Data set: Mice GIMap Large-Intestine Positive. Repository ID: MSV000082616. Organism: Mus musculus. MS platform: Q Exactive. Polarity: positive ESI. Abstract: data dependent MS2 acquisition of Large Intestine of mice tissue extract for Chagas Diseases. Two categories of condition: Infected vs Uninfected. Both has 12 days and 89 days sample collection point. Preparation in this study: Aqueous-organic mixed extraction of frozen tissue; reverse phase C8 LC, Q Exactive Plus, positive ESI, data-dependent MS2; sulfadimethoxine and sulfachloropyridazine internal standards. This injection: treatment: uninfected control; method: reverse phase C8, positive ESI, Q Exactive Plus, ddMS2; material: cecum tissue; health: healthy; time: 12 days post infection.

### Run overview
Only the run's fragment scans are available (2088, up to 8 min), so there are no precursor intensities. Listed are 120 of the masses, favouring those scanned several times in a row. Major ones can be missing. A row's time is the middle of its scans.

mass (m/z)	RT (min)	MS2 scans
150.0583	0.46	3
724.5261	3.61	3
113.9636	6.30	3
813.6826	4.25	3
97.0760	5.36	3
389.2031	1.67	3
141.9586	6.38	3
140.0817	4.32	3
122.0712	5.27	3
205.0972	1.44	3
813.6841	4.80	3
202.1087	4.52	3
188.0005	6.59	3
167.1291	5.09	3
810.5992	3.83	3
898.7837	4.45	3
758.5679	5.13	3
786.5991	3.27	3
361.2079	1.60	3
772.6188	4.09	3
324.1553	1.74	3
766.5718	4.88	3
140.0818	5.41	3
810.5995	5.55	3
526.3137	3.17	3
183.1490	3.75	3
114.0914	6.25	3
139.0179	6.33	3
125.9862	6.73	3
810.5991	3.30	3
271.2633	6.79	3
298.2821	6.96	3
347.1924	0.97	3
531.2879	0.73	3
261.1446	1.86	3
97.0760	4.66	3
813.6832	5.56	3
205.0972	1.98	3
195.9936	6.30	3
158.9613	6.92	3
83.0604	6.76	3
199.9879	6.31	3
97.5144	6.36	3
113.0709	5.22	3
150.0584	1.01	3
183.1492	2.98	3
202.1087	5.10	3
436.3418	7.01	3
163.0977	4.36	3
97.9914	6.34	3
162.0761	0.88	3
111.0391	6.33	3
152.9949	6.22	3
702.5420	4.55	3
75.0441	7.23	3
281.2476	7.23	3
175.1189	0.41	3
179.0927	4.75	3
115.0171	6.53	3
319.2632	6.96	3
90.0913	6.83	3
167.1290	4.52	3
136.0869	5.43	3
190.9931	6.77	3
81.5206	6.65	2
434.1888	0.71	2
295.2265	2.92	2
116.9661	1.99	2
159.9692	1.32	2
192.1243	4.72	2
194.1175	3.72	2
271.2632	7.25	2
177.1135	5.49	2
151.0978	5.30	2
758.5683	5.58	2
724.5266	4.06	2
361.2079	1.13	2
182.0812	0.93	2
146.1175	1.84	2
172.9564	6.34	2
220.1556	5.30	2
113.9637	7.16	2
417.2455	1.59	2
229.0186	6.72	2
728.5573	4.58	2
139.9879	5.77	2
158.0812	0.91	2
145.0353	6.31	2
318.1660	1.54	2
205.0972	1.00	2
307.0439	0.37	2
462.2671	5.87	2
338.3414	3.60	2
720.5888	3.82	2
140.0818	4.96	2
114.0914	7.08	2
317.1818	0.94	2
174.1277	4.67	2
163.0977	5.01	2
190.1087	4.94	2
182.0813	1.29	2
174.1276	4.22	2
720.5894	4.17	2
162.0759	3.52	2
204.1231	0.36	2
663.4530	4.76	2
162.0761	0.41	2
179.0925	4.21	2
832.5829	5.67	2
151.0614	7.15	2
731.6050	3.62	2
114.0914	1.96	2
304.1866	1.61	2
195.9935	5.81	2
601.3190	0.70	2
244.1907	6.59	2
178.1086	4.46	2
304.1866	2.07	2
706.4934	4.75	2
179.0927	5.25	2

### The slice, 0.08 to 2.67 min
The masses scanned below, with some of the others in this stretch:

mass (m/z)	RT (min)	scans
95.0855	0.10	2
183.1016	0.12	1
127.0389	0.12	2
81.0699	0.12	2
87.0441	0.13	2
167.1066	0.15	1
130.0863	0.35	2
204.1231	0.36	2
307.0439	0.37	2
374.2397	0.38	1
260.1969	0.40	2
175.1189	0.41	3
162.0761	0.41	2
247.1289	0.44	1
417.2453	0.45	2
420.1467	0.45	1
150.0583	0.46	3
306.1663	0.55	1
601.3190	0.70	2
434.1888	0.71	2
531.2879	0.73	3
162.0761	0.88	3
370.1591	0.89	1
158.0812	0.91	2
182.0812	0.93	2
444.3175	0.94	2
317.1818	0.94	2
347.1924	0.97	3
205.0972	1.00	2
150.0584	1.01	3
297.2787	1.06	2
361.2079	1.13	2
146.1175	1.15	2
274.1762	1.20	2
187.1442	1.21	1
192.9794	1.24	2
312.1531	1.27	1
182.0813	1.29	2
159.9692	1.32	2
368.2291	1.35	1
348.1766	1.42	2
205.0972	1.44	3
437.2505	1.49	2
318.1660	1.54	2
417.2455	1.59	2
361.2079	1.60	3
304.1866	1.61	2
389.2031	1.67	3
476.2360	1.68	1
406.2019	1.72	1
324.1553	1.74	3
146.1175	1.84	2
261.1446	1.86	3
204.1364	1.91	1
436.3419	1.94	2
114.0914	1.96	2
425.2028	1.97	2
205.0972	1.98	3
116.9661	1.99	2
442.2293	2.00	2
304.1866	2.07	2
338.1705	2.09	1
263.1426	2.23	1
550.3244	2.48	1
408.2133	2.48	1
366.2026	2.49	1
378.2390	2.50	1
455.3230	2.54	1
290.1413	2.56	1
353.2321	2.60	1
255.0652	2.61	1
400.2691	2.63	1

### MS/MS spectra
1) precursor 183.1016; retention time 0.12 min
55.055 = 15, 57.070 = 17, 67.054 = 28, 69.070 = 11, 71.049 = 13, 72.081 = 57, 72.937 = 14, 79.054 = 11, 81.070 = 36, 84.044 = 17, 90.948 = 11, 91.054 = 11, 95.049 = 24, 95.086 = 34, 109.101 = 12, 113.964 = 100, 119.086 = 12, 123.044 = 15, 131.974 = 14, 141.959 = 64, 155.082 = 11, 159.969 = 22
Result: Composition C10H15O3+; not identified further. Much of the strong signal is not assigned to this ion.

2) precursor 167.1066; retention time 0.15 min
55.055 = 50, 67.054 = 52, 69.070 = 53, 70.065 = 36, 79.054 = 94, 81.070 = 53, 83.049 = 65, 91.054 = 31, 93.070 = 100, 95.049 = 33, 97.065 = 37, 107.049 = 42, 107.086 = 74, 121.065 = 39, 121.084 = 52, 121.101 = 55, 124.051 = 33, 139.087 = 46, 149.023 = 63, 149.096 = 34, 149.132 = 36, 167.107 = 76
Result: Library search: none. No confident formula. Neutral losses: H2O to 149.096, CH2O2 to 121.101, C2H6O to 121.065, C2H4O2 to 107.086. Small ions: 149.096 C10H13O+, 139.087 C7H11N2O+, 124.051 C5H6N3O+, 121.101 C9H13+, 121.065 C8H9O+, 107.086 C8H11+, 107.049 C7H7O+, 97.065 C6H9O+, 95.049 C6H7O+, 93.070 C7H9+, 91.054 C7H7+, 83.049 C5H7O+, 81.070 C6H9+, 79.054 C6H7+, 69.070 C5H9+, 67.054 C5H7+, 55.055 C4H7+. Possible markers: 91.054 (benzyl or tropylium).

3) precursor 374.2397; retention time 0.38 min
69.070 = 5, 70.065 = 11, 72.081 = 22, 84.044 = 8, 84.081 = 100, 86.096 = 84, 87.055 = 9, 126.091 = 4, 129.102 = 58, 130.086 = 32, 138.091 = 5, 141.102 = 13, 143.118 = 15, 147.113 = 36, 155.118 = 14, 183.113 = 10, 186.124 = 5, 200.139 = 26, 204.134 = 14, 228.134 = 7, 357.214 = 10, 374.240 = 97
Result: [M+H]+ of C16H31N5O5; a weak lead is asparagylleucyllysine, CC(C)CC(NC(=O)C(N)CC(N)=O)C(=O)NC(CCCCN)C(=O)O or something close to it. Class: Polypeptides.
Peak formulas, by exact mass:
374.240 C16H32N5O5+ (precursor)
357.214 C16H29N4O5+ loss of NH3
228.134 C10H18N3O3+
204.134 C8H18N3O3+
200.139 C9H18N3O2+
186.124 C8H16N3O2+
183.113 C9H15N2O2+
155.118 C8H15N2O+
147.113 C6H15N2O2+
143.118 C7H15N2O+
141.102 C7H13N2O+
138.091 C8H12NO+
130.086 C6H12NO2+
129.102 C6H13N2O+
126.091 C7H12NO+
87.055 C3H7N2O+
86.096 C5H12N+
84.081 C5H10N+
84.044 C4H6NO+
72.081 C4H10N+
70.065 C4H8N+
69.070 C5H9+
Candidates for C16H31N5O5 [M+H]+, with the chance of each:
asparagylleucyllysine, CC(C)CC(NC(=O)C(N)CC(N)=O)C(=O)NC(CCCCN)C(=O)O, p=21%
asparagylisoleucyllysine, CCC(C)C(NC(=O)C(N)CC(N)=O)C(=O)NC(CCCCN)C(=O)O, p=7%
other, p=72%

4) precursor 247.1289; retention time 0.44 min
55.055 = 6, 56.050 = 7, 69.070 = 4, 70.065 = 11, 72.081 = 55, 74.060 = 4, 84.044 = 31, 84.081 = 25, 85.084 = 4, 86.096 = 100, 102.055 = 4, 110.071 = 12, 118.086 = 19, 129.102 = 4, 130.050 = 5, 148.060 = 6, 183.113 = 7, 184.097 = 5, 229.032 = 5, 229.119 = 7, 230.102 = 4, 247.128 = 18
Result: C10H19N2O5+; most likely C10H18N2O5 as [M+H]+. No structure assigned.
Peak formulas, by exact mass:
247.128 C10H19N2O5+ (precursor)
229.119 C10H17N2O4+ loss of H2O
184.097 C9H14NO3+ loss of CH5NO2
183.113 C9H15N2O2+ loss of CH2O2 + H2O
148.060 C5H10NO4+ loss of C5H9NO
130.050 C5H8NO3+
118.086 C5H12NO2+
102.055 C4H8NO2+
86.096 C5H12N+
84.081 C5H10N+
84.044 C4H6NO+
74.060 C3H8NO+
72.081 C4H10N+
70.065 C4H8N+
69.070 C5H9+
56.050 C3H6N+
55.055 C4H7+
Candidates for C10H18N2O5 [M+H]+, with the chance of each:
Ile-Asp, CCC(C)C(N)C(=O)NC(CC(=O)O)C(=O)O, p=13%
Leu-Asp, CC(C)CC(N)C(=O)NC(CC(=O)O)C(=O)O, p=11%
Asp-Ile, CCC(C)C(NC(=O)C(N)CC(=O)O)C(=O)O, p=7%
other, p=69%

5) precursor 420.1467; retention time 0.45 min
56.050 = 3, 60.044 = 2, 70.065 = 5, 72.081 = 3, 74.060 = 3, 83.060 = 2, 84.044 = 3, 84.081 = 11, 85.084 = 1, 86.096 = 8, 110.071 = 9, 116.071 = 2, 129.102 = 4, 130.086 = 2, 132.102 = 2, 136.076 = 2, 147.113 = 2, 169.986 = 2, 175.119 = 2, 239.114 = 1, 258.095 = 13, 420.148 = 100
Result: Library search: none. No confident formula. Neutral losses: C6H10O5 to 258.095. Small ions: 147.113 C6H15N2O2+, 136.076 C8H10NO+, 132.102 C6H14NO2+, 130.086 C6H12NO2+, 129.102 C6H13N2O+, 116.071 C5H10NO2+, 110.071 C5H8N3+, 86.096 C5H12N+, 84.081 C5H10N+, 84.044 C4H6NO+, 83.060 C4H7N2+, 74.060 C3H8NO+, 72.081 C4H10N+, 70.065 C4H8N+, 60.044 C2H6NO+, 56.050 C3H6N+. Possible markers: 110.071 (histidine immonium), 86.096 (leucine or isoleucine immonium), 84.081 (lysine or pipecolate immonium).

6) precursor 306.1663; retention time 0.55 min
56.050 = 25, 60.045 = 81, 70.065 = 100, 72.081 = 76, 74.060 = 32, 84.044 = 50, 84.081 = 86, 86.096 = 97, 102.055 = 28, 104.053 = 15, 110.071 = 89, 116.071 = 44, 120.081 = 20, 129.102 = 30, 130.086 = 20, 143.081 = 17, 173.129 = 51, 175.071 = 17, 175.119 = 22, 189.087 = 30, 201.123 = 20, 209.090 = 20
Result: C12H24N3O6+; most likely C12H23N3O6 as [M+H]+. No structure assigned. A better scan would help confirm this.
Peak formulas, by exact mass:
201.123 C9H17N2O3+
189.087 C7H13N2O4+
175.071 C6H11N2O4+
173.129 C8H17N2O2+
143.081 C6H11N2O2+
130.086 C6H12NO2+
129.102 C6H13N2O+
120.081 C8H10N+
116.071 C5H10NO2+
110.071 C5H8N3+
102.055 C4H8NO2+
86.096 C5H12N+
84.081 C5H10N+
84.044 C4H6NO+
74.060 C3H8NO+
72.081 C4H10N+
70.065 C4H8N+
60.045 C2H6NO+
56.050 C3H6N+
Candidates for C12H23N3O6 [M+H]+, with the chance of each:
Ser-Ser-Leu, CC(C)CC(NC(=O)C(CO)NC(=O)C(N)CO)C(=O)O, p=28%
Ser-Ser-Ile, CCC(C)C(NC(=O)C(CO)NC(=O)C(N)CO)C(=O)O, p=12%
other, p=60%

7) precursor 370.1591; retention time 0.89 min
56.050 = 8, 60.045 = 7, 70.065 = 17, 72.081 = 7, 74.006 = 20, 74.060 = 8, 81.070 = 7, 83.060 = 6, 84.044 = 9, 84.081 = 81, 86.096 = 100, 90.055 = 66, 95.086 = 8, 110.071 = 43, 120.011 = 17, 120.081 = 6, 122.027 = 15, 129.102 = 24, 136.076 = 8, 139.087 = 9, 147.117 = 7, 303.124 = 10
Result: C14H25N3NaO7+; most likely C14H25N3O7 as [M+Na]+. No structure assigned. Another ion of the same compound would help confirm this.
Peak formulas, by exact mass:
147.117 C11H15+
139.087 C7H11N2O+
136.076 C8H10NO+
129.102 C6H13N2O+
120.081 C8H10N+
110.071 C5H8N3+
95.086 C7H11+
90.055 C3H8NO2+
86.096 C5H12N+
84.081 C5H10N+
84.044 C4H6NO+
83.060 C4H7N2+
81.070 C6H9+
74.060 C3H8NO+
72.081 C4H10N+
70.065 C4H8N+
60.045 C2H6NO+
56.050 C3H6N+

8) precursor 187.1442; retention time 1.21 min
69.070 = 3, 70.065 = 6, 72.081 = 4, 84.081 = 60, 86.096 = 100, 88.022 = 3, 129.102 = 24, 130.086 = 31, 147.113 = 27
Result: C9H19N2O2+; most likely C9H18N2O2 as [M+H]+. No structure assigned.
Peak formulas, by exact mass:
147.113 C6H15N2O2+ loss of C3H4
130.086 C6H12NO2+ loss of C3H7N
129.102 C6H13N2O+ loss of C3H6O
86.096 C5H12N+
84.081 C5H10N+
70.065 C4H8N+

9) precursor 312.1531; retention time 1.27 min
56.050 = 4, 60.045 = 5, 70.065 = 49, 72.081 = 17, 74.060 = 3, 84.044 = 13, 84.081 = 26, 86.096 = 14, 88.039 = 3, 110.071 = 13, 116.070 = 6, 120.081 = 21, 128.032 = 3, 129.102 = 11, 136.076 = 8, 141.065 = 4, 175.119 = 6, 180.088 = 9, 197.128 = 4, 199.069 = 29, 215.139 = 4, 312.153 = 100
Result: C12H23N3NaO5+; most likely C12H23N3O5 as [M+Na]+. No structure assigned. Another ion of the same compound would help confirm this.
Peak formulas, by exact mass:
312.153 C12H23N3NaO5+ (precursor)
215.139 C10H19N2O3+ loss of C2H4NNaO2
199.069 C6H12N2NaO4+
197.128 C10H17N2O2+
141.065 C6H9N2O2+
136.076 C8H10NO+
129.102 C6H13N2O+
128.032 C3H7NNaO3+
120.081 C8H10N+
116.070 C5H10NO2+
110.071 C5H8N3+
88.039 C3H6NO2+
86.096 C5H12N+
84.081 C5H10N+
84.044 C4H6NO+
74.060 C3H8NO+
72.081 C4H10N+
70.065 C4H8N+
60.045 C2H6NO+
56.050 C3H6N+

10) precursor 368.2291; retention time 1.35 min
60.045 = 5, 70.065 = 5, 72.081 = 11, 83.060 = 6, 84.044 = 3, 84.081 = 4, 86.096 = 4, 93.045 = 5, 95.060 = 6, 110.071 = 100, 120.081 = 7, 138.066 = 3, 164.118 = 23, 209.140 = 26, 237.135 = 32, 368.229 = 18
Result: C17H30N5O4+; most likely C17H29N5O4 as [M+H]+. No structure assigned.
Peak formulas, by exact mass:
368.229 C17H30N5O4+ (precursor)
237.135 C11H17N4O2+
209.140 C10H17N4O+
164.118 C9H14N3+
120.081 C8H10N+
110.071 C5H8N3+
95.060 C5H7N2+
93.045 C5H5N2+
86.096 C5H12N+
84.081 C5H10N+
83.060 C4H7N2+
72.081 C4H10N+
70.065 C4H8N+
60.045 C2H6NO+
Candidates for C17H29N5O4 [M+H]+, with the chance of each:
CC(C)CC(NC(=O)C(NC(=O)C(N)Cc1cnc[nH]1)C(C)C)C(=O)O, p=12%
CCC(C)C(NC(=O)C(NC(=O)C(N)Cc1cnc[nH]1)C(C)C)C(=O)O, p=9%
other, p=79%

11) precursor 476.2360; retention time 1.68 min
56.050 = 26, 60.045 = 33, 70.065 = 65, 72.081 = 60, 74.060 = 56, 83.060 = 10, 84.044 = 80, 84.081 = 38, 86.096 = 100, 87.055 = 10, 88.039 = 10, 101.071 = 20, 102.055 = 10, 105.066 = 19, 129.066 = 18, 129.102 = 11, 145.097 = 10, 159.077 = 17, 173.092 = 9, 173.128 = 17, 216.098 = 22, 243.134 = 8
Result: C19H34N5O9+; most likely C19H33N5O9 as [M+H]+. No structure assigned.
Peak formulas, by exact mass:
243.134 C11H19N2O4+
216.098 C8H14N3O4+
173.128 C8H17N2O2+
173.092 C7H13N2O3+
159.077 C6H11N2O3+
145.097 C6H13N2O2+
129.102 C6H13N2O+
129.066 C5H9N2O2+
105.066 C3H9N2O2+
102.055 C4H8NO2+
101.071 C4H9N2O+
88.039 C3H6NO2+
87.055 C3H7N2O+
86.096 C5H12N+
84.081 C5H10N+
84.044 C4H6NO+
83.060 C4H7N2+
74.060 C3H8NO+
72.081 C4H10N+
70.065 C4H8N+
60.045 C2H6NO+
56.050 C3H6N+

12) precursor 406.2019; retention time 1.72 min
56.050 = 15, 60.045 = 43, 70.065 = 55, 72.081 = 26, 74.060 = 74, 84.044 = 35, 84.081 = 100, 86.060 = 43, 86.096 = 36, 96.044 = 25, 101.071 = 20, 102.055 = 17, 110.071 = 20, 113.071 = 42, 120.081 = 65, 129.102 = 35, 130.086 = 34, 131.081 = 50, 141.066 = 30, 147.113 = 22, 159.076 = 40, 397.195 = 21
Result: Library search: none. No confident formula. Small ions: 159.076 C6H11N2O3+, 147.113 C6H15N2O2+, 141.066 C6H9N2O2+, 131.081 C5H11N2O2+, 130.086 C6H12NO2+, 129.102 C6H13N2O+, 120.081 C8H10N+, 113.071 C5H9N2O+, 110.071 C5H8N3+, 102.055 C4H8NO2+, 101.071 C4H9N2O+, 96.044 C5H6NO+, 86.096 C5H12N+, 86.060 C4H8NO+, 84.081 C5H10N+, 84.044 C4H6NO+, 74.060 C3H8NO+, 72.081 C4H10N+, 70.065 C4H8N+, 60.045 C2H6NO+, 56.050 C3H6N+. Possible markers: 120.081 (phenylalanine immonium), 110.071 (histidine immonium), 86.096 (leucine or isoleucine immonium).

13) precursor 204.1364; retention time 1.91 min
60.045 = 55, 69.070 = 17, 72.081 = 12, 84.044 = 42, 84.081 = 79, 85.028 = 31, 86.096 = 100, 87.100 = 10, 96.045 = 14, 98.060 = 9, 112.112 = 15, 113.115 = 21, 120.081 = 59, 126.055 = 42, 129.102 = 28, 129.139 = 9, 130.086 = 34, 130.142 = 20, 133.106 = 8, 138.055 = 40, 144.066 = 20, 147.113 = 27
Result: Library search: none. No confident formula. Small ions: 129.139 C7H17N2+, 120.081 C8H10N+, 112.112 C7H14N+, 98.060 C5H8NO+, 96.045 C5H6NO+, 86.096 C5H12N+, 84.081 C5H10N+, 84.044 C4H6NO+, 72.081 C4H10N+, 69.070 C5H9+, 60.045 C2H6NO+. Possible markers: 120.081 (phenylalanine immonium), 86.096 (leucine or isoleucine immonium), 84.081 (lysine or pipecolate immonium).

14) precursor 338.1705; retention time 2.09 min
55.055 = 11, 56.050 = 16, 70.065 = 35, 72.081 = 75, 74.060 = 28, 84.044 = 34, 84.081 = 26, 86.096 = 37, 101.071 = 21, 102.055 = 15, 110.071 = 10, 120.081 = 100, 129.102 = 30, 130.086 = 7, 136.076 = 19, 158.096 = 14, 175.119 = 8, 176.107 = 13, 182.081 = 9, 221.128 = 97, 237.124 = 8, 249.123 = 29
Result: [M+H]+ of C16H23N3O5; a weak lead is Ala-Thr-Phe, CC(N)C(=O)NC(C(=O)NC(Cc1ccccc1)C(=O)O)C(C)O or something close to it.
Peak formulas, by exact mass:
249.123 C13H17N2O3+ loss of C3H7NO2
237.124 C12H17N2O3+
221.128 C12H17N2O2+
182.081 C9H12NO3+
176.107 C11H14NO+
158.096 C11H12N+
136.076 C8H10NO+
130.086 C6H12NO2+
129.102 C6H13N2O+
120.081 C8H10N+
110.071 C5H8N3+
102.055 C4H8NO2+
101.071 C4H9N2O+
86.096 C5H12N+
84.081 C5H10N+
84.044 C4H6NO+
74.060 C3H8NO+
72.081 C4H10N+
70.065 C4H8N+
56.050 C3H6N+
55.055 C4H7+

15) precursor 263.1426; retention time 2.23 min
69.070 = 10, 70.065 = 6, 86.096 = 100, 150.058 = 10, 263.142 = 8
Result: C11H23N2O3S+; most likely C11H22N2O3S as [M+H]+. No structure assigned.
Peak formulas, by exact mass:
263.142 C11H23N2O3S+ (precursor)
150.058 C5H12NO2S+
86.096 C5H12N+
70.065 C4H8N+
69.070 C5H9+
Candidates for C11H22N2O3S [M+H]+, with the chance of each:
Leu-met, CSCCC(NC(=O)C(N)CC(C)C)C(=O)O, p=17%
H-Ile-Met-OH, CCC(C)C(N)C(=O)NC(CCSC)C(=O)O, p=7%
other, p=76%

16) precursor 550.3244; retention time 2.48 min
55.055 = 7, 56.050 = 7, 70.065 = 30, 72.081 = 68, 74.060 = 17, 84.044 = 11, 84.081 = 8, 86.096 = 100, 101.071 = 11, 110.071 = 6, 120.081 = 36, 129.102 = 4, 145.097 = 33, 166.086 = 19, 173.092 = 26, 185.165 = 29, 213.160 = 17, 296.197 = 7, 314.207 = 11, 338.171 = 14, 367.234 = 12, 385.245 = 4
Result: C27H44N5O7+; most likely C27H43N5O7 as [M+H]+. No structure assigned.
Peak formulas, by exact mass:
385.245 C18H33N4O5+
367.234 C18H31N4O4+
338.171 C16H24N3O5+
314.207 C15H28N3O4+
296.197 C15H26N3O3+
213.160 C11H21N2O2+
185.165 C10H21N2O+
173.092 C7H13N2O3+
166.086 C9H12NO2+
145.097 C6H13N2O2+
129.102 C6H13N2O+
120.081 C8H10N+
110.071 C5H8N3+
101.071 C4H9N2O+
86.096 C5H12N+
84.081 C5H10N+
84.044 C4H6NO+
74.060 C3H8NO+
72.081 C4H10N+
70.065 C4H8N+
56.050 C3H6N+
55.055 C4H7+

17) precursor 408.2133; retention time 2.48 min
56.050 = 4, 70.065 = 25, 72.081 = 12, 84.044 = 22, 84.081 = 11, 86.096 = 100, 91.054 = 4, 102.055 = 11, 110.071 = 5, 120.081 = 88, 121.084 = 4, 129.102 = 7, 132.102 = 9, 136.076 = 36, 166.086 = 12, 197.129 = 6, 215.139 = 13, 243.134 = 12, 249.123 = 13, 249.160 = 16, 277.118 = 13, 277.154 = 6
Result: C20H30N3O6+; most likely C20H29N3O6 as [M+H]+. No structure assigned.
Peak formulas, by exact mass:
277.154 C15H21N2O3+
277.118 C14H17N2O4+
249.160 C14H21N2O2+
249.123 C13H17N2O3+
243.134 C11H19N2O4+
215.139 C10H19N2O3+
197.129 C10H17N2O2+
166.086 C9H12NO2+
136.076 C8H10NO+
132.102 C6H14NO2+
129.102 C6H13N2O+
120.081 C8H10N+
110.071 C5H8N3+
102.055 C4H8NO2+
91.054 C7H7+
86.096 C5H12N+
84.081 C5H10N+
84.044 C4H6NO+
72.081 C4H10N+
70.065 C4H8N+
56.050 C3H6N+
Candidates for C20H29N3O6 [M+H]+, with the chance of each:
Glu-Leu-Phe, CC(C)CC(NC(=O)C(N)CCC(=O)O)C(=O)NC(Cc1ccccc1)C(=O)O, p=8%
Glu-Ile-Phe, CCC(C)C(NC(=O)C(N)CCC(=O)O)C(=O)NC(Cc1ccccc1)C(=O)O, p=3%
other, p=89%

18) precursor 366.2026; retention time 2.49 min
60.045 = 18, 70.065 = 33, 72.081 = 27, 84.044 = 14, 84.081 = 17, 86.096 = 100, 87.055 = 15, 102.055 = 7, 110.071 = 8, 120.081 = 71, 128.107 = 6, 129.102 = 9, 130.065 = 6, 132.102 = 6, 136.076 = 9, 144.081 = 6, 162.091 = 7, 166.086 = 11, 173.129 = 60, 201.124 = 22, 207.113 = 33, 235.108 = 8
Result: [M+H]+ of C18H27N3O5; a weak lead is Leu-Ser-Phe, CC(C)CC(N)C(=O)NC(CO)C(=O)NC(Cc1ccccc1)C(=O)O or something close to it.
Peak formulas, by exact mass:
235.108 C12H15N2O3+
207.113 C11H15N2O2+
201.124 C9H17N2O3+
173.129 C8H17N2O2+
166.086 C9H12NO2+
162.091 C10H12NO+
144.081 C10H10N+
136.076 C8H10NO+
132.102 C6H14NO2+
130.065 C9H8N+
129.102 C6H13N2O+
128.107 C7H14NO+
120.081 C8H10N+
110.071 C5H8N3+
102.055 C4H8NO2+
87.055 C3H7N2O+
86.096 C5H12N+
84.081 C5H10N+
84.044 C4H6NO+
72.081 C4H10N+
70.065 C4H8N+
60.045 C2H6NO+

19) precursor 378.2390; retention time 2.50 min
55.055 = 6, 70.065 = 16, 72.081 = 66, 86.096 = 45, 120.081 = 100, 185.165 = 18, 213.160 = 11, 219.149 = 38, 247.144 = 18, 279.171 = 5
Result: [M+H]+ of C20H31N3O4; a weak lead is Phe-Leu-Val, CC(C)CC(NC(=O)C(N)Cc1ccccc1)C(=O)NC(C(=O)O)C(C)C or something close to it.
Peak formulas, by exact mass:
279.171 C15H23N2O3+ loss of C5H9NO
247.144 C14H19N2O2+
219.149 C13H19N2O+
213.160 C11H21N2O2+
185.165 C10H21N2O+
120.081 C8H10N+
86.096 C5H12N+
72.081 C4H10N+
70.065 C4H8N+
55.055 C4H7+

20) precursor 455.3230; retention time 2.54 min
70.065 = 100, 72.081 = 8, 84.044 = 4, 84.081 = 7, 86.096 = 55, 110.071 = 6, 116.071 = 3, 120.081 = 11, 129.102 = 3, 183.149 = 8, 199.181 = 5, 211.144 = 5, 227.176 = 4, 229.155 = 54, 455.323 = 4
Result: Composition C23H43N4O5+; not identified further. Class: Polypeptides.
Peak formulas, by exact mass:
455.323 C23H43N4O5+ (precursor)
229.155 C11H21N2O3+
211.144 C11H19N2O2+
199.181 C11H23N2O+
183.149 C10H19N2O+
120.081 C8H10N+
110.071 C5H8N3+
86.096 C5H12N+
84.081 C5H10N+
84.044 C4H6NO+
72.081 C4H10N+
70.065 C4H8N+

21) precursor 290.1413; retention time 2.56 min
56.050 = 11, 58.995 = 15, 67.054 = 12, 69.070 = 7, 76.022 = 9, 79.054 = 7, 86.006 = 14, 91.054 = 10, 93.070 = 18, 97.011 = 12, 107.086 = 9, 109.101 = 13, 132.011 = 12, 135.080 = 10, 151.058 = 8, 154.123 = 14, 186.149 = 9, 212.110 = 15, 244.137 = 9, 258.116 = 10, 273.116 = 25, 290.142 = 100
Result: C13H24NO4S+; most likely C13H23NO4S as [M+H]+. No structure assigned.
Peak formulas, by exact mass:
290.142 C13H24NO4S+ (precursor)
273.116 C13H21O4S+ loss of NH3
258.116 C12H20NO3S+ loss of CH4O
244.137 C12H22NO2S+ loss of CH2O2
212.110 C11H18NOS+ loss of C2H6O3
186.149 C10H20NO2+
154.123 C9H16NO+
151.058 C9H11S+
135.080 C9H11O+
132.011 C4H6NO2S+
109.101 C8H13+
107.086 C8H11+
97.011 C5H5S+
93.070 C7H9+
91.054 C7H7+
86.006 C3H4NS+
79.054 C6H7+
76.022 C2H6NS+
69.070 C5H9+
67.054 C5H7+
58.995 C2H3S+
56.050 C3H6N+
Candidates for C13H23NO4S [M+H]+, with the chance of each:
COC(=O)CCCCCCCC1NC(C(=O)O)CS1 (in silico), p=19%
other, p=81%

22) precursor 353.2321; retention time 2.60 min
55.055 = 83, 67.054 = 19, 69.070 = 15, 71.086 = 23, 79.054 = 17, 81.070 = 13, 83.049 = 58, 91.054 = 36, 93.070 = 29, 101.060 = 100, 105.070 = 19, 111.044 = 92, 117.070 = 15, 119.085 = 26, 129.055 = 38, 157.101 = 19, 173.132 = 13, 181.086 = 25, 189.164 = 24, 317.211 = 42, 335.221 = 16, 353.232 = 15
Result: Composition C20H33O5+; not identified further.
Peak formulas, by exact mass:
353.232 C20H33O5+ (precursor)
335.221 C20H31O4+ loss of H2O
317.211 C20H29O3+ loss of 2 H2O
189.164 C14H21+
181.086 C10H13O3+
173.132 C13H17+
157.101 C12H13+
129.055 C6H9O3+
119.085 C9H11+
117.070 C9H9+
111.044 C6H7O2+
105.070 C8H9+
101.060 C5H9O2+
93.070 C7H9+
91.054 C7H7+
83.049 C5H7O+
81.070 C6H9+
79.054 C6H7+
71.086 C5H11+
69.070 C5H9+
67.054 C5H7+
55.055 C4H7+

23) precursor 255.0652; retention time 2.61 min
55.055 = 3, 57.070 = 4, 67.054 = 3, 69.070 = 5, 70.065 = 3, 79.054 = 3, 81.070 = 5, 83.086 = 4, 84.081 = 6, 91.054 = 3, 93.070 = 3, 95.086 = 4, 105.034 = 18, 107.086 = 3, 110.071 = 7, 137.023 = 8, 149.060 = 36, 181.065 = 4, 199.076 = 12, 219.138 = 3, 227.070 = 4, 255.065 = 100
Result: The ion is best explained as C15H11O4+.
Peak formulas, by exact mass:
255.065 C15H11O4+ (precursor)
227.070 C14H11O3+ loss of CO
199.076 C13H11O2+ loss of C2O2
181.065 C13H9O+ loss of C2H2O3
137.023 C7H5O3+
105.034 C7H5O+
91.054 C7H7+

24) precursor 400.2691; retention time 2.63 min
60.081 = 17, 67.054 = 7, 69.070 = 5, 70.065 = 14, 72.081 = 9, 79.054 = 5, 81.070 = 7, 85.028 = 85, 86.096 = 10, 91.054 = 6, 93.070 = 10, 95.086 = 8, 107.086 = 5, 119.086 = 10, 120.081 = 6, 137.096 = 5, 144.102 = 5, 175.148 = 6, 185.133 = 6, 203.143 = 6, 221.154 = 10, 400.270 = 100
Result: acylcarnitine; CAR 14:2;O2; C21H37NO6; [M+H]+. The places of the oxygens and of any double bond are not determined.
Peak formulas, by exact mass:
400.270 C21H38NO6+ (precursor)
221.154 C14H21O2+
203.143 C14H19O+
185.133 C14H17+
175.148 C13H19+
144.102 C7H14NO2+
137.096 C9H13O+
120.081 C8H10N+
119.086 C9H11+
107.086 C8H11+
95.086 C7H11+
93.070 C7H9+
91.054 C7H7+
86.096 C5H12N+
85.028 C4H5O2+
81.070 C6H9+
79.054 C6H7+
72.081 C4H10N+
70.065 C4H8N+
69.070 C5H9+
67.054 C5H7+
60.081 C3H10N+

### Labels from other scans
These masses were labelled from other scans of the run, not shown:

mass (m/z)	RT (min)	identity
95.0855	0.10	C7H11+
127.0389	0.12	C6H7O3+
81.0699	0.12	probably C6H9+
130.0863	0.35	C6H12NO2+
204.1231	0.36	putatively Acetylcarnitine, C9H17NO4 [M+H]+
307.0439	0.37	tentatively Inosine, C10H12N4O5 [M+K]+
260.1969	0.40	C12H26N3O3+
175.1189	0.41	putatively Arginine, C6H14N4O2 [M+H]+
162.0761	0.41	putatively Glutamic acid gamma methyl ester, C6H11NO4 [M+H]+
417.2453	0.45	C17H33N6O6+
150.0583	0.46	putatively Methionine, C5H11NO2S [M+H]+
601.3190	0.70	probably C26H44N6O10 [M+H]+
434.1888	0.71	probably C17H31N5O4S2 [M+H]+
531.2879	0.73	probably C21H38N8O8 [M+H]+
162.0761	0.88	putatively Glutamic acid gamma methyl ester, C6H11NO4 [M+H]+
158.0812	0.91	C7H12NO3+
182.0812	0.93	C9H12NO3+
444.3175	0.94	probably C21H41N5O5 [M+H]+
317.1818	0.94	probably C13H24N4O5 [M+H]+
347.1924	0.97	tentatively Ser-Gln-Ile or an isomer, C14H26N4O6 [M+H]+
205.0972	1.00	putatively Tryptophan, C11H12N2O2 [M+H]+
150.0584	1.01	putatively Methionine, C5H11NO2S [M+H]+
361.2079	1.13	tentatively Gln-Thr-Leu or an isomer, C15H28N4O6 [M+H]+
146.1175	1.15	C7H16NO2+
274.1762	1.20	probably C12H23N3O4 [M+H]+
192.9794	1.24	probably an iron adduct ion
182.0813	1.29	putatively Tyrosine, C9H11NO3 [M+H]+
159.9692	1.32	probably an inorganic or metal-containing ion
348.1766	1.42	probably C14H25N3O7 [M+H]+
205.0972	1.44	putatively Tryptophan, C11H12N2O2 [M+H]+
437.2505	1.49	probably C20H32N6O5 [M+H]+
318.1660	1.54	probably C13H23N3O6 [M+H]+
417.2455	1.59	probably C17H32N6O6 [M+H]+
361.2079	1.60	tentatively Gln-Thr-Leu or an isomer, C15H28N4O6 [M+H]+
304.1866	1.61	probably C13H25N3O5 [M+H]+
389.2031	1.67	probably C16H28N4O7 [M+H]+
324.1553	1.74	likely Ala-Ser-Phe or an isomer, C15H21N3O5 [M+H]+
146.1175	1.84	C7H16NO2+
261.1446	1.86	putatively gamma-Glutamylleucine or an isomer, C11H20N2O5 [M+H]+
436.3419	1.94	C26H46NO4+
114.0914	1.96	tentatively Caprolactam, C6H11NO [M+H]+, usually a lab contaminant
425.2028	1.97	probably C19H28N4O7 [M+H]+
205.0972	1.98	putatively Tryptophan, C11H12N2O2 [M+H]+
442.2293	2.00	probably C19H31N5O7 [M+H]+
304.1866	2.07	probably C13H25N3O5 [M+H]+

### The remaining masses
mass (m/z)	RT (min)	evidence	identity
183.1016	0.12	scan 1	probably C10H15O3+ (the spectrum may be mixed)
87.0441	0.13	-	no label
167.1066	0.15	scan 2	no label
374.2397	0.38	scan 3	tentatively asparagylleucyllysine or an isomer, C16H31N5O5 [M+H]+
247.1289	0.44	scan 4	probably C10H18N2O5 [M+H]+
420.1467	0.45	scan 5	no label
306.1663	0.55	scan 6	probably C12H23N3O6 [M+H]+
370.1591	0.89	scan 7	probably C14H25N3O7 [M+Na]+
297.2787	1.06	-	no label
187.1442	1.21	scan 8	probably C9H18N2O2 [M+H]+
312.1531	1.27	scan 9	probably C12H23N3O5 [M+Na]+
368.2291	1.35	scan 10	probably C17H29N5O4 [M+H]+
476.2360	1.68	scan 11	probably C19H33N5O9 [M+H]+
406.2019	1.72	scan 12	no label
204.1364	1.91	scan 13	no label
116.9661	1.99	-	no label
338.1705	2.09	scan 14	tentatively Ala-Thr-Phe or an isomer, C16H23N3O5 [M+H]+
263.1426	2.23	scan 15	probably C11H22N2O3S [M+H]+
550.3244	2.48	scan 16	probably C27H43N5O7 [M+H]+
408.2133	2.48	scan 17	probably C20H29N3O6 [M+H]+
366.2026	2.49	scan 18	tentatively Leu-Ser-Phe or an isomer, C18H27N3O5 [M+H]+
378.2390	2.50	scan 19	tentatively Phe-Leu-Val or an isomer, C20H31N3O4 [M+H]+
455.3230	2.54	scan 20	C23H43N4O5+
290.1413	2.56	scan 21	probably C13H23NO4S [M+H]+
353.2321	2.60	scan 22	C20H33O5+
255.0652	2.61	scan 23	C15H11O4+
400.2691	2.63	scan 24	CAR 14:2;O2, C21H37NO6 [M+H]+